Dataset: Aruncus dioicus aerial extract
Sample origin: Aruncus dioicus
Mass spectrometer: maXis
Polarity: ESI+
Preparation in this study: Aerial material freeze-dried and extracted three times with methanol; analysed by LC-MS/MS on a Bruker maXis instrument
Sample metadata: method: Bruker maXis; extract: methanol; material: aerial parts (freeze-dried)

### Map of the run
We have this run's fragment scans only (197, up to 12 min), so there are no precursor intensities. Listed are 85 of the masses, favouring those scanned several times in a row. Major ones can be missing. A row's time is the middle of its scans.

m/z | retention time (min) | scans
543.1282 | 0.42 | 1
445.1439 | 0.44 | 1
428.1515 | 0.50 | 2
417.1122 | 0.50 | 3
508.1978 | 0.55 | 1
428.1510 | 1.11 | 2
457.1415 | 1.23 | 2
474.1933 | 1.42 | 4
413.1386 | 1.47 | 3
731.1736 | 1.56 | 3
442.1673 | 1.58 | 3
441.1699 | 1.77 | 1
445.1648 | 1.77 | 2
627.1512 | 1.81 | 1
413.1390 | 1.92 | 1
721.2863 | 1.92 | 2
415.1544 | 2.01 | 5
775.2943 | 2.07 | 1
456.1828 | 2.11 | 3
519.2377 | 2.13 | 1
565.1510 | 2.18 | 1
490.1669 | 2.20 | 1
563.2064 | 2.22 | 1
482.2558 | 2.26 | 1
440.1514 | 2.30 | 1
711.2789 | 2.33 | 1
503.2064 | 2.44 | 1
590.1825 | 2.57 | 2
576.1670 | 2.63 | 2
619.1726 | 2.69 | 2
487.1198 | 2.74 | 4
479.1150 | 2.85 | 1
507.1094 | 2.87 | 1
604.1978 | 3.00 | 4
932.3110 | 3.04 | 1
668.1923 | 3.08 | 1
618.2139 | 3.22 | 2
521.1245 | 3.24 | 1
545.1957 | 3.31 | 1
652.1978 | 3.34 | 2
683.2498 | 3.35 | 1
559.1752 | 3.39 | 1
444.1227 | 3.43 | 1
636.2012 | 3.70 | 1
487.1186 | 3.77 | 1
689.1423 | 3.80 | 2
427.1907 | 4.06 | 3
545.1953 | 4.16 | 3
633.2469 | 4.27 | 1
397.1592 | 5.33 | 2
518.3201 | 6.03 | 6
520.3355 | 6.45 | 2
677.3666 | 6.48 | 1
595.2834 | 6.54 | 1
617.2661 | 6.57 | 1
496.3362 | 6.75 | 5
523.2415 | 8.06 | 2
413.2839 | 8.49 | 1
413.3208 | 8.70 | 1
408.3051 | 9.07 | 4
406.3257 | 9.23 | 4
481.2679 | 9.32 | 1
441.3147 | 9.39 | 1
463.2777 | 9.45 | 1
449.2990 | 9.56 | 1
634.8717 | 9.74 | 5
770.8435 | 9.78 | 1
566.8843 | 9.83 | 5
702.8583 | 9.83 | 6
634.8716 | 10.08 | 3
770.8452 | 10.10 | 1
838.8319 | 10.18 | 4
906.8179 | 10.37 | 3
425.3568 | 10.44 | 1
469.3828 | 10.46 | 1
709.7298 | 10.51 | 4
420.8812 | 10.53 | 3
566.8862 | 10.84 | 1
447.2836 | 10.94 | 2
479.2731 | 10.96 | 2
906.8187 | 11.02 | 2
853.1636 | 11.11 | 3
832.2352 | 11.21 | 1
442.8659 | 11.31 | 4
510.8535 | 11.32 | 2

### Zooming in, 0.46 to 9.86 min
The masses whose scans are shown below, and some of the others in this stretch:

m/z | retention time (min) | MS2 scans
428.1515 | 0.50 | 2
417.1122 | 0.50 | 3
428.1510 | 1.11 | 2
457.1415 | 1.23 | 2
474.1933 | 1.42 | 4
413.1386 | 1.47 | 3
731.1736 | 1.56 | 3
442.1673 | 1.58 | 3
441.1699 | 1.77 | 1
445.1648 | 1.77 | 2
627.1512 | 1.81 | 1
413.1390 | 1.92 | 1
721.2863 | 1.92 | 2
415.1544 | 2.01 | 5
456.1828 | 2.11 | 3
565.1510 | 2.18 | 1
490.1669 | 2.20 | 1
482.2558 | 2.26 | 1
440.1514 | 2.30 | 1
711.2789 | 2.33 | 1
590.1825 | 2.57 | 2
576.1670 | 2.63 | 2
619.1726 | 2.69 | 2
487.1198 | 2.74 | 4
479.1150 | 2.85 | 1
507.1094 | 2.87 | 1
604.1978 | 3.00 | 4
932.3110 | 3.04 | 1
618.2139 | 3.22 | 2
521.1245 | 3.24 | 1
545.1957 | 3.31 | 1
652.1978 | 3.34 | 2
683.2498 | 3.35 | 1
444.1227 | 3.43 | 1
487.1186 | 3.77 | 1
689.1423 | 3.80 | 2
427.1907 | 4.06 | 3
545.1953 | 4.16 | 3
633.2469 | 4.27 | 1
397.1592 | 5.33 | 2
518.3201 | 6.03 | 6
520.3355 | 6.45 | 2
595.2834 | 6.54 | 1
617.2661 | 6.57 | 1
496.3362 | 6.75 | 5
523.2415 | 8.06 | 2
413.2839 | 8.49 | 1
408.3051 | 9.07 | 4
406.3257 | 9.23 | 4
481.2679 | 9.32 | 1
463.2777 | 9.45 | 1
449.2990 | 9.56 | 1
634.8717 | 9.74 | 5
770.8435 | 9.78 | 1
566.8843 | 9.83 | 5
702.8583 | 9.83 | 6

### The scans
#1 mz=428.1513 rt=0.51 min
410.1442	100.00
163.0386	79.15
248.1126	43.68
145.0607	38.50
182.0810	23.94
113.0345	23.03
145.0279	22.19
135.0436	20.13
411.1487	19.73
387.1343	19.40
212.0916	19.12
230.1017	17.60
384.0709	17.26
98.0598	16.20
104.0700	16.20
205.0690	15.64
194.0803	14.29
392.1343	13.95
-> Best ion formula, uncertain: C19H26NO10+. Estimated probability 0.54.
Peak assignments:
  m/z 410.1442 C19H24NO9+ (H2O lost)
  m/z 392.1343 C19H22NO8+ (2 H2O lost)
  m/z 248.1126 C10H18NO6+ (C9H8O4 lost)
  m/z 230.1017 C10H16NO5+ (C9H10O5 lost)
  m/z 212.0916 C10H14NO4+
  m/z 194.0803 C10H12NO3+
  m/z 182.0810 C9H12NO3+
  m/z 145.0279 C9H5O2+
  m/z 135.0436 C8H7O2+
  m/z 104.0700 C4H10NO2+
  m/z 98.0598 C5H8NO+

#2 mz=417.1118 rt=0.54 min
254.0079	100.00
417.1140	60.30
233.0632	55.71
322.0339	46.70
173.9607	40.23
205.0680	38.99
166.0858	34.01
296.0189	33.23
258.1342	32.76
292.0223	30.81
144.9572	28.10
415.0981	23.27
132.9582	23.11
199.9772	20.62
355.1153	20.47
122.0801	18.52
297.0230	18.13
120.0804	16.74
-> Likely iron adduct ion: FeC16H27NO8+. Estimated probability 0.55.

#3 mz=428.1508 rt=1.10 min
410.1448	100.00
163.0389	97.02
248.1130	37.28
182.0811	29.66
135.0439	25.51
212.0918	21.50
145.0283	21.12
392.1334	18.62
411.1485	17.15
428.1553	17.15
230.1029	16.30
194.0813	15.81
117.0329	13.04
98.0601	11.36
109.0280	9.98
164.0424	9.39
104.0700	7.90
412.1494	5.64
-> Best ion formula, uncertain: C19H26NO10+. Estimated probability 0.54.
Peak assignments:
  m/z 428.1553 C19H26NO10+ precursor
  m/z 410.1448 C19H24NO9+ (H2O lost)
  m/z 392.1334 C19H22NO8+ (2 H2O lost)
  m/z 248.1130 C10H18NO6+ (C9H8O4 lost)
  m/z 212.0918 C10H14NO4+
  m/z 194.0813 C10H12NO3+
  m/z 182.0811 C9H12NO3+
  m/z 145.0283 C9H5O2+
  m/z 135.0439 C8H7O2+
  m/z 117.0329 C8H5O+
  m/z 109.0280 C6H5O2+
  m/z 104.0700 C4H10NO2+
  m/z 98.0601 C5H8NO+

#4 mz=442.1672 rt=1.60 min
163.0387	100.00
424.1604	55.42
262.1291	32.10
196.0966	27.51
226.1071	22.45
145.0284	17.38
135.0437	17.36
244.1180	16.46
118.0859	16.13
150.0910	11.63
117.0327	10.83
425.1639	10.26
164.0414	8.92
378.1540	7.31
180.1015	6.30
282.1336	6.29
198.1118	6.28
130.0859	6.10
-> C20H28NO10+; most likely C20H27NO10 as [M+H]+. No structure assigned. Estimated probability 0.93.
Peak assignments:
  m/z 424.1604 C20H26NO9+ (H2O lost)
  m/z 378.1540 C19H24NO7+ (CH2O2 + H2O lost)
  m/z 282.1336 C14H20NO5+ (C6H8O5 lost)
  m/z 244.1180 C11H18NO5+ (C9H10O5 lost)
  m/z 226.1071 C11H16NO4+
  m/z 198.1118 C10H16NO3+
  m/z 196.0966 C10H14NO3+
  m/z 180.1015 C10H14NO2+
  m/z 150.0910 C9H12NO+
  m/z 145.0284 C9H5O2+
  m/z 135.0437 C8H7O2+
  m/z 130.0859 C6H12NO2+
  m/z 118.0859 C5H12NO2+
  m/z 117.0327 C8H5O+

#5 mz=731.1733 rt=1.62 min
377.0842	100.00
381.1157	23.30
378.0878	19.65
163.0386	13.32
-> The ion is C32H36NaO18+. Estimated probability 1.00. Likely class: Organooxygen compounds.
Peak assignments:
  m/z 381.1157 C16H22NaO9+
  m/z 377.0842 C16H18NaO9+

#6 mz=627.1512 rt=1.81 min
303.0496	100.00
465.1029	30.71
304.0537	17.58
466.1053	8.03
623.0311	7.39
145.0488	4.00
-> The ion is C27H31O17+. Estimated probability 0.99. Likely class: Flavonoids.
Candidates, with the chance of each:
  Delphinidin 3,5-diglucoside, OCC1OC(Oc2cc3c(OC4OC(CO)C(O)C(O)C4O)cc(O)cc3[o+]c2-c2cc(O)c(O)c(O)c2)C(O)C(O)C1O as [M]+ (0.17)
  q-Gal-glu, O=c1c(OC2OC(CO)C(O)C(O)C2O)c(-c2ccc(O)c(O)c2)oc2cc(OC3OC(CO)C(O)C(O)C3O)cc(O)c12 as [M+H]+ (0.08)
  not listed (0.75)
Peak assignments:
  m/z 465.1029 C21H21O12+ (C6H10O5 lost)
  m/z 303.0496 C15H11O7+
  m/z 145.0488 C6H9O4+

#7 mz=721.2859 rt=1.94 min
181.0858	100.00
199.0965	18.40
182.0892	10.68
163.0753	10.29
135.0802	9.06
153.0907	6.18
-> The ion is C32H49O18+. Estimated probability 0.97.
Peak assignments:
  m/z 199.0965 C10H15O4+
  m/z 181.0858 C10H13O3+
  m/z 163.0753 C10H11O2+
  m/z 153.0907 C9H13O2+
  m/z 135.0802 C9H11O+

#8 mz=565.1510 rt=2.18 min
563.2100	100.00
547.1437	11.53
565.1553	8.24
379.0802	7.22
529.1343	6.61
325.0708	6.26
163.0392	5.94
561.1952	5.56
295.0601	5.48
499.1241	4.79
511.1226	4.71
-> Best ion formula, uncertain: C26H29O14+. Some main peaks are unassigned, so the spectrum may be mixed.

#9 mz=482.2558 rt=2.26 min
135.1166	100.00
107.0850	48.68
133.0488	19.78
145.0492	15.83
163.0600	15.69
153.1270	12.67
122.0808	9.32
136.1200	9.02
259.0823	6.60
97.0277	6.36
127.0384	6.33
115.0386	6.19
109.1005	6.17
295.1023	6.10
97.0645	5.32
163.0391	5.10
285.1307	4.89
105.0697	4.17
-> C21H40NO11+; most likely C21H36O11 as [M+NH4]+. No structure assigned. Estimated probability 0.92.
Peak assignments:
  m/z 295.1023 C11H19O9+ (C10H21NO2 lost)
  m/z 163.0600 C6H11O5+
  m/z 153.1270 C10H17O+
  m/z 145.0492 C6H9O4+
  m/z 135.1166 C10H15+
  m/z 133.0488 C5H9O4+
  m/z 127.0384 C6H7O3+
  m/z 115.0386 C5H7O3+
  m/z 109.1005 C8H13+
  m/z 107.0850 C8H11+
  m/z 105.0697 C8H9+
  m/z 97.0645 C6H9O+
  m/z 97.0277 C5H5O2+

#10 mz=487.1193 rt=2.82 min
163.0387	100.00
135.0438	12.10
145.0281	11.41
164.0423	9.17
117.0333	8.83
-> The ion is C24H23O11+. Estimated probability 0.97.
Candidates for C24H22O11 [M+H]+, with the chance of each:
  O=C(C=Cc1ccc(O)c(O)c1)OC1C2COC(O2)C(OC(=O)C=Cc2ccc(O)c(O)c2)C1O (0.11)
  not listed (0.89)
Peak assignments:
  m/z 145.0281 C9H5O2+
  m/z 135.0438 C8H7O2+
  m/z 117.0333 C8H5O+

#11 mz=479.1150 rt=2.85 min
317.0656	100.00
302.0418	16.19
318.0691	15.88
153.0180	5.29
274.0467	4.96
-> The ion is C22H23O12+. Estimated probability 1.00. Likely class: Flavonoids.
Peak assignments:
  m/z 317.0656 C16H13O7+ (C6H10O5 lost)
  m/z 302.0418 C15H10O7+•
  m/z 153.0180 C7H5O4+

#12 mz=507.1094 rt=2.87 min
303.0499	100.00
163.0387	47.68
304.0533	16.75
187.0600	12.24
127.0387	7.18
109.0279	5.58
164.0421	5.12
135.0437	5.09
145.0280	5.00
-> Tentatively Quercetin-3-O-glucosyl-6''-acetate, CC(=O)OCC1OC(Oc2c(-c3ccc(O)c(O)c3)oc3cc(O)cc(O)c3c2=O)C(O)C(O)C1O or a related isomer (C23H22O13, [M+H]+). Estimated probability 0.63. Likely class: Flavonoids.
Peak assignments:
  m/z 303.0499 C15H11O7+
  m/z 187.0600 C8H11O5+
  m/z 145.0280 C9H5O2+
  m/z 135.0437 C8H7O2+
  m/z 127.0387 C6H7O3+
  m/z 109.0279 C6H5O2+

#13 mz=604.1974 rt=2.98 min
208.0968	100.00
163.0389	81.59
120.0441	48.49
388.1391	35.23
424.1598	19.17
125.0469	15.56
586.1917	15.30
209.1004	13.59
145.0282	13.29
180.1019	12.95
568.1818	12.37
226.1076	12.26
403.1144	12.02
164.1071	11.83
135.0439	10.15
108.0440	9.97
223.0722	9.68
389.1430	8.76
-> Best ion formula, uncertain: C29H34NO13+. Estimated probability 0.84.
Peak assignments:
  m/z 586.1917 C29H32NO12+ (H2O lost)
  m/z 568.1818 C29H30NO11+ (2 H2O lost)
  m/z 424.1598 C20H26NO9+ (C9H8O4 lost)
  m/z 388.1391 C20H22NO7+
  m/z 226.1076 C11H16NO4+
  m/z 208.0968 C11H14NO3+
  m/z 180.1019 C10H14NO2+
  m/z 164.1071 C10H14NO+
  m/z 145.0282 C9H5O2+
  m/z 135.0439 C8H7O2+
  m/z 125.0469 C6H7NO2+•
  m/z 120.0441 C7H6NO+
  m/z 108.0440 C6H6NO+

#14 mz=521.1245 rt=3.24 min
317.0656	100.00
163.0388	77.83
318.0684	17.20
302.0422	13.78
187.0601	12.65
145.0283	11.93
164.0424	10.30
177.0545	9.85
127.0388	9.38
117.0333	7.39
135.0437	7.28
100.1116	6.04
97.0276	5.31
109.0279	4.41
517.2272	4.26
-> Best ion formula, uncertain: C24H25O13+. Estimated probability 0.55.
Candidates for C24H24O13 [M+H]+, with the chance of each:
  COc1cc(-c2oc3cc(O)cc(O)c3c(=O)c2OC2OC(CO)C(O)C(OC(C)=O)C2O)ccc1O (0.15)
  isorhamnetin 3-(6''-acetylgalactoside), COc1cc(-c2oc3cc(O)cc(O)c3c(=O)c2OC2OC(COC(C)=O)C(O)C(O)C2O)ccc1O (0.09)
  not listed (0.76)
Peak assignments:
  m/z 317.0656 C16H13O7+
  m/z 302.0422 C15H10O7+•
  m/z 187.0601 C8H11O5+
  m/z 177.0545 C10H9O3+
  m/z 145.0283 C9H5O2+
  m/z 135.0437 C8H7O2+
  m/z 127.0388 C6H7O3+
  m/z 117.0333 C8H5O+
  m/z 109.0279 C6H5O2+
  m/z 97.0276 C5H5O2+

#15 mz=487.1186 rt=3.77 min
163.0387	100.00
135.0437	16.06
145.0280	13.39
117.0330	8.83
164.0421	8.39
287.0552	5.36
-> The ion is C24H23O11+. Estimated probability 0.97.
Candidates for C24H22O11 [M+H]+, with the chance of each:
  O=C(C=Cc1ccc(O)c(O)c1)OC1C2COC(O2)C(OC(=O)C=Cc2ccc(O)c(O)c2)C1O (0.11)
  not listed (0.89)
Peak assignments:
  m/z 287.0552 C15H11O6+
  m/z 145.0280 C9H5O2+
  m/z 135.0437 C8H7O2+
  m/z 117.0330 C8H5O+

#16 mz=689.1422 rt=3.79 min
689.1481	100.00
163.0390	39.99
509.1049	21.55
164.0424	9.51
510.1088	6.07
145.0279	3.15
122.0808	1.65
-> C33H30NaO15+; most likely C33H30O15 as [M+Na]+. No structure assigned. Estimated probability 0.92.
Candidates for C33H30O15 [M+Na]+, with the chance of each:
  O=C(C=Cc1ccc(O)c(O)c1)OC1OC(CO)C(OC(=O)C=Cc2ccc(O)c(O)c2)C(OC(=O)C=Cc2ccc(O)c(O)c2)C1O (0.13)
  O=C1C=CC(O)(CC(=O)OC2C(OC(=O)C=Cc3ccc(O)c(O)c3)CC(O)(C(=O)O)CC2OC(=O)C=Cc2ccc(O)c(O)c2)C=C1 (0.11)
  O=C(C=Cc1ccc(O)c(O)c1)OCC1OC(OC(=O)C=Cc2ccc(O)c(O)c2)C(OC(=O)C=Cc2ccc(O)c(O)c2)C(O)C1O (0.04)
  O=C(C=Cc1ccc(O)c(O)c1)OCC1OC(OC(=O)C=Cc2ccc(O)c(O)c2)C(O)C(OC(=O)C=Cc2ccc(O)c(O)c2)C1O (in silico) (0.03)
  O=C(C=Cc1ccc(O)c(O)c1)OCC(OC(=O)C=Cc1ccc(O)c(O)c1)C(CC(O)C(=O)O)OC(=O)C=Cc1ccc(O)c(O)c1 (0.03)
  not listed (0.66)
Peak assignments:
  m/z 689.1481 C33H30NaO15+ precursor
  m/z 509.1049 C24H22NaO11+ (C9H8O4 lost)
  m/z 145.0279 C9H5O2+

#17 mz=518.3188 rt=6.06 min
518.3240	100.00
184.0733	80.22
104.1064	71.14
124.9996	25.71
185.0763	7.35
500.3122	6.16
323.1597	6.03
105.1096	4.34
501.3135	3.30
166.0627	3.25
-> C26H49NO7P+; most likely C26H48NO7P as [M+H]+. No structure assigned. Estimated probability 0.87. Likely class: Glycerophospholipids.
Peak assignments:
  m/z 518.3240 C26H49NO7P+ precursor
  m/z 500.3122 C26H47NO6P+ (H2O lost)
  m/z 184.0733 C5H15NO4P+
  m/z 166.0627 C5H13NO3P+
  m/z 124.9996 C2H6O4P+
  m/z 104.1064 C5H14NO+

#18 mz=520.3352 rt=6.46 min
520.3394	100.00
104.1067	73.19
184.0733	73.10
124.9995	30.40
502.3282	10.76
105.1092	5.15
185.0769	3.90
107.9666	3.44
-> C26H51NO7P+; most likely C26H50NO7P as [M+H]+. No structure assigned. Estimated probability 0.94. Likely class: Glycerophospholipids.
Peak assignments:
  m/z 520.3394 C26H51NO7P+ precursor
  m/z 502.3282 C26H49NO6P+ (H2O lost)
  m/z 184.0733 C5H15NO4P+
  m/z 124.9995 C2H6O4P+
  m/z 104.1067 C5H14NO+

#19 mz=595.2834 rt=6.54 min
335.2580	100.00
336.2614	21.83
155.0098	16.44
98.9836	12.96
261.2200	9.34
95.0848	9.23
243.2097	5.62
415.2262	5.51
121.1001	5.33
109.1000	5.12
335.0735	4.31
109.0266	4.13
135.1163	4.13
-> Likely the lipid LPI 18:3 (C27H47O12P, [M+H]+). Estimated probability 0.77.
Peak assignments:
  m/z 335.2580 C21H35O3+
  m/z 335.0735 C9H20O11P+
  m/z 261.2200 C18H29O+
  m/z 243.2097 C18H27+
  m/z 155.0098 C3H8O5P+
  m/z 135.1163 C10H15+
  m/z 121.1001 C9H13+
  m/z 109.1000 C8H13+
  m/z 98.9836 H4O4P+
  m/z 95.0848 C7H11+

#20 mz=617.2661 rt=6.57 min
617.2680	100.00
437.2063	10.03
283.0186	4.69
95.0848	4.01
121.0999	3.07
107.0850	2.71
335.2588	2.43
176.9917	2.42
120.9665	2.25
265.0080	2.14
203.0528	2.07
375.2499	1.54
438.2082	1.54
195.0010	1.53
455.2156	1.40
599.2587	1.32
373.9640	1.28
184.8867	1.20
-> Comes out with scan 19, and the two masses fit one molecule, C27H47O12P, as [M+H]+ there and [M+Na]+ here. Likely the lipid LPI 18:3 (C27H47O12P, [M+Na]+). Another ion of the same compound would help confirm this. Estimated probability 0.72.
Peak assignments:
  m/z 617.2680 C27H47NaO12P+ precursor
  m/z 599.2587 C27H45NaO11P+ (H2O lost)
  m/z 455.2156 C21H37NaO7P+ (C6H10O5 lost)
  m/z 437.2063 C21H35NaO6P+ (C6H12O6 lost)
  m/z 375.2499 C21H36NaO4+
  m/z 283.0186 C6H13NaO9P+
  m/z 265.0080 C6H11NaO8P+
  m/z 203.0528 C6H12NaO6+
  m/z 176.9917 C3H7NaO5P+
  m/z 121.0999 C9H13+
  m/z 107.0850 C8H11+
  m/z 95.0848 C7H11+

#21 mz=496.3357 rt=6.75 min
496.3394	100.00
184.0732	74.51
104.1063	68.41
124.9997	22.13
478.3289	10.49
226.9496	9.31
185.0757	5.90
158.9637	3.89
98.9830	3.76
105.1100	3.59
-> The ion is C24H51NO7P+. Estimated probability 0.99.
Peak assignments:
  m/z 496.3394 C24H51NO7P+ precursor
  m/z 478.3289 C24H49NO6P+ (H2O lost)
  m/z 184.0732 C5H15NO4P+
  m/z 124.9997 C2H6O4P+
  m/z 104.1063 C5H14NO+

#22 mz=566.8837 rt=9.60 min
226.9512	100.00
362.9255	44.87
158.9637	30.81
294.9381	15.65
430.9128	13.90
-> Likely inorganic or metal-containing ion. Estimated probability 0.80.

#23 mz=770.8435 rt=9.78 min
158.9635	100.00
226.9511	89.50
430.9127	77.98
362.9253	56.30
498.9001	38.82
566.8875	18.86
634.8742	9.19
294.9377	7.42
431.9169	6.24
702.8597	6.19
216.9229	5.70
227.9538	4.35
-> Likely salt cluster ion: C11H7O18F6Na10+. Estimated probability 0.90.

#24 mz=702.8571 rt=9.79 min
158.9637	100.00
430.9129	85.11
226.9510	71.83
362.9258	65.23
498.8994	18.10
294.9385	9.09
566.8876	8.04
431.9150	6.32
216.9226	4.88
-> Likely salt cluster ion: C10H6O16F6Na9+. Estimated probability 0.91.

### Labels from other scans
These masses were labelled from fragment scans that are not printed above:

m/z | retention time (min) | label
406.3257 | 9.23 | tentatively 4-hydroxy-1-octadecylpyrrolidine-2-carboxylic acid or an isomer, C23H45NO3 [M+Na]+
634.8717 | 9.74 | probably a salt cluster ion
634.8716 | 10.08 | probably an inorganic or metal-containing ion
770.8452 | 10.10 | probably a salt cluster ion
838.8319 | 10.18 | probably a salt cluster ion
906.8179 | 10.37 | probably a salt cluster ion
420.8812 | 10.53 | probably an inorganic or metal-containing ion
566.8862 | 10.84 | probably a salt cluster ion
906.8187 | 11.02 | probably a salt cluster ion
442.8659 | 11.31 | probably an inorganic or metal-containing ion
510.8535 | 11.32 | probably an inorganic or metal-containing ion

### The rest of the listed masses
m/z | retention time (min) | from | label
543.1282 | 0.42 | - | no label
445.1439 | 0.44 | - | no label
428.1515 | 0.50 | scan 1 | tentatively C19H26NO10+
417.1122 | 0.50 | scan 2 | probably an iron adduct ion
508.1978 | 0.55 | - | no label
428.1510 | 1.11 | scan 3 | tentatively C19H26NO10+
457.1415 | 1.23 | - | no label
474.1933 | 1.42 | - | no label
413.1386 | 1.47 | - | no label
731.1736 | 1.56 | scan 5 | C32H36NaO18+
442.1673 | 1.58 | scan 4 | probably C20H27NO10 [M+H]+
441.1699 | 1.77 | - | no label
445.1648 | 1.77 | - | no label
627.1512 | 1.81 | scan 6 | C27H31O17+
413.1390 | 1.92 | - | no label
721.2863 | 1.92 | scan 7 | C32H49O18+
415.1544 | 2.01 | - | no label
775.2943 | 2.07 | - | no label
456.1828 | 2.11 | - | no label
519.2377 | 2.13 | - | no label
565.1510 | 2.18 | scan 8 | tentatively C26H29O14+ (the spectrum may be mixed)
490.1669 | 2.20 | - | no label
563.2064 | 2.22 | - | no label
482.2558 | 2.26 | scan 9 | probably C21H36O11 [M+NH4]+
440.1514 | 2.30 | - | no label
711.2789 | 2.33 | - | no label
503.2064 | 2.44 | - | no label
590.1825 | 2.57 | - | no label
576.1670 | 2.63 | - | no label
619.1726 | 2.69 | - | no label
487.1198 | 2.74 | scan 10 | C24H23O11+
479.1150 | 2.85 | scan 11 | C22H23O12+
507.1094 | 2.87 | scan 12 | tentatively Quercetin-3-O-glucosyl-6''-acetate or an isomer, C23H22O13 [M+H]+
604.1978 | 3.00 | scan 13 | tentatively C29H34NO13+
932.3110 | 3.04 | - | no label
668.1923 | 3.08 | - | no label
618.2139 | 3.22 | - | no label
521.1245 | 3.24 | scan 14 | tentatively C24H25O13+
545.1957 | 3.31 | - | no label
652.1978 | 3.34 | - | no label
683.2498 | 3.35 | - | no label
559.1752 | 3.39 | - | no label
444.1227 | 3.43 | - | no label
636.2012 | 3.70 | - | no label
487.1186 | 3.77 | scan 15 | C24H23O11+
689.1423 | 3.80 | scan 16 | probably C33H30O15 [M+Na]+
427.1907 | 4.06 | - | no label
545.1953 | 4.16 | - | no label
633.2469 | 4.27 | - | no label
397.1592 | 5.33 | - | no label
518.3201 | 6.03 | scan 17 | probably C26H48NO7P [M+H]+
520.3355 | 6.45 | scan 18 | probably C26H50NO7P [M+H]+
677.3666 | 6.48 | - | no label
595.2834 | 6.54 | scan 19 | likely LPI 18:3, C27H47O12P [M+H]+
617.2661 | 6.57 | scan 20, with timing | probably [M+Na]+ of the molecule that gives 595.2834 (likely LPI 18:3)
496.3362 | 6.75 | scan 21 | C24H51NO7P+
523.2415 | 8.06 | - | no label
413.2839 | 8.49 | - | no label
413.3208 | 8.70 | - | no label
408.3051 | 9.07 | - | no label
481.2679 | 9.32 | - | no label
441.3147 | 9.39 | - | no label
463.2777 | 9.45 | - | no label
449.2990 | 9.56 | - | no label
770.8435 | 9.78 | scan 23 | probably a salt cluster ion
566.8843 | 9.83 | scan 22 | probably an inorganic or metal-containing ion
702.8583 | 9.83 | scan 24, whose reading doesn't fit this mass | no label
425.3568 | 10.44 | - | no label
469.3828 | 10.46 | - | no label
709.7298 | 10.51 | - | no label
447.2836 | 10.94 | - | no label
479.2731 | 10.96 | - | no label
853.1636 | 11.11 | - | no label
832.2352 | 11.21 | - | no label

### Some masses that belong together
- At 6.54 min, 2 masses probably come from one molecule, likely LPI 18:3 (C27H47O12P): 595.2834 [M+H]+ and 617.2661 [M+Na]+.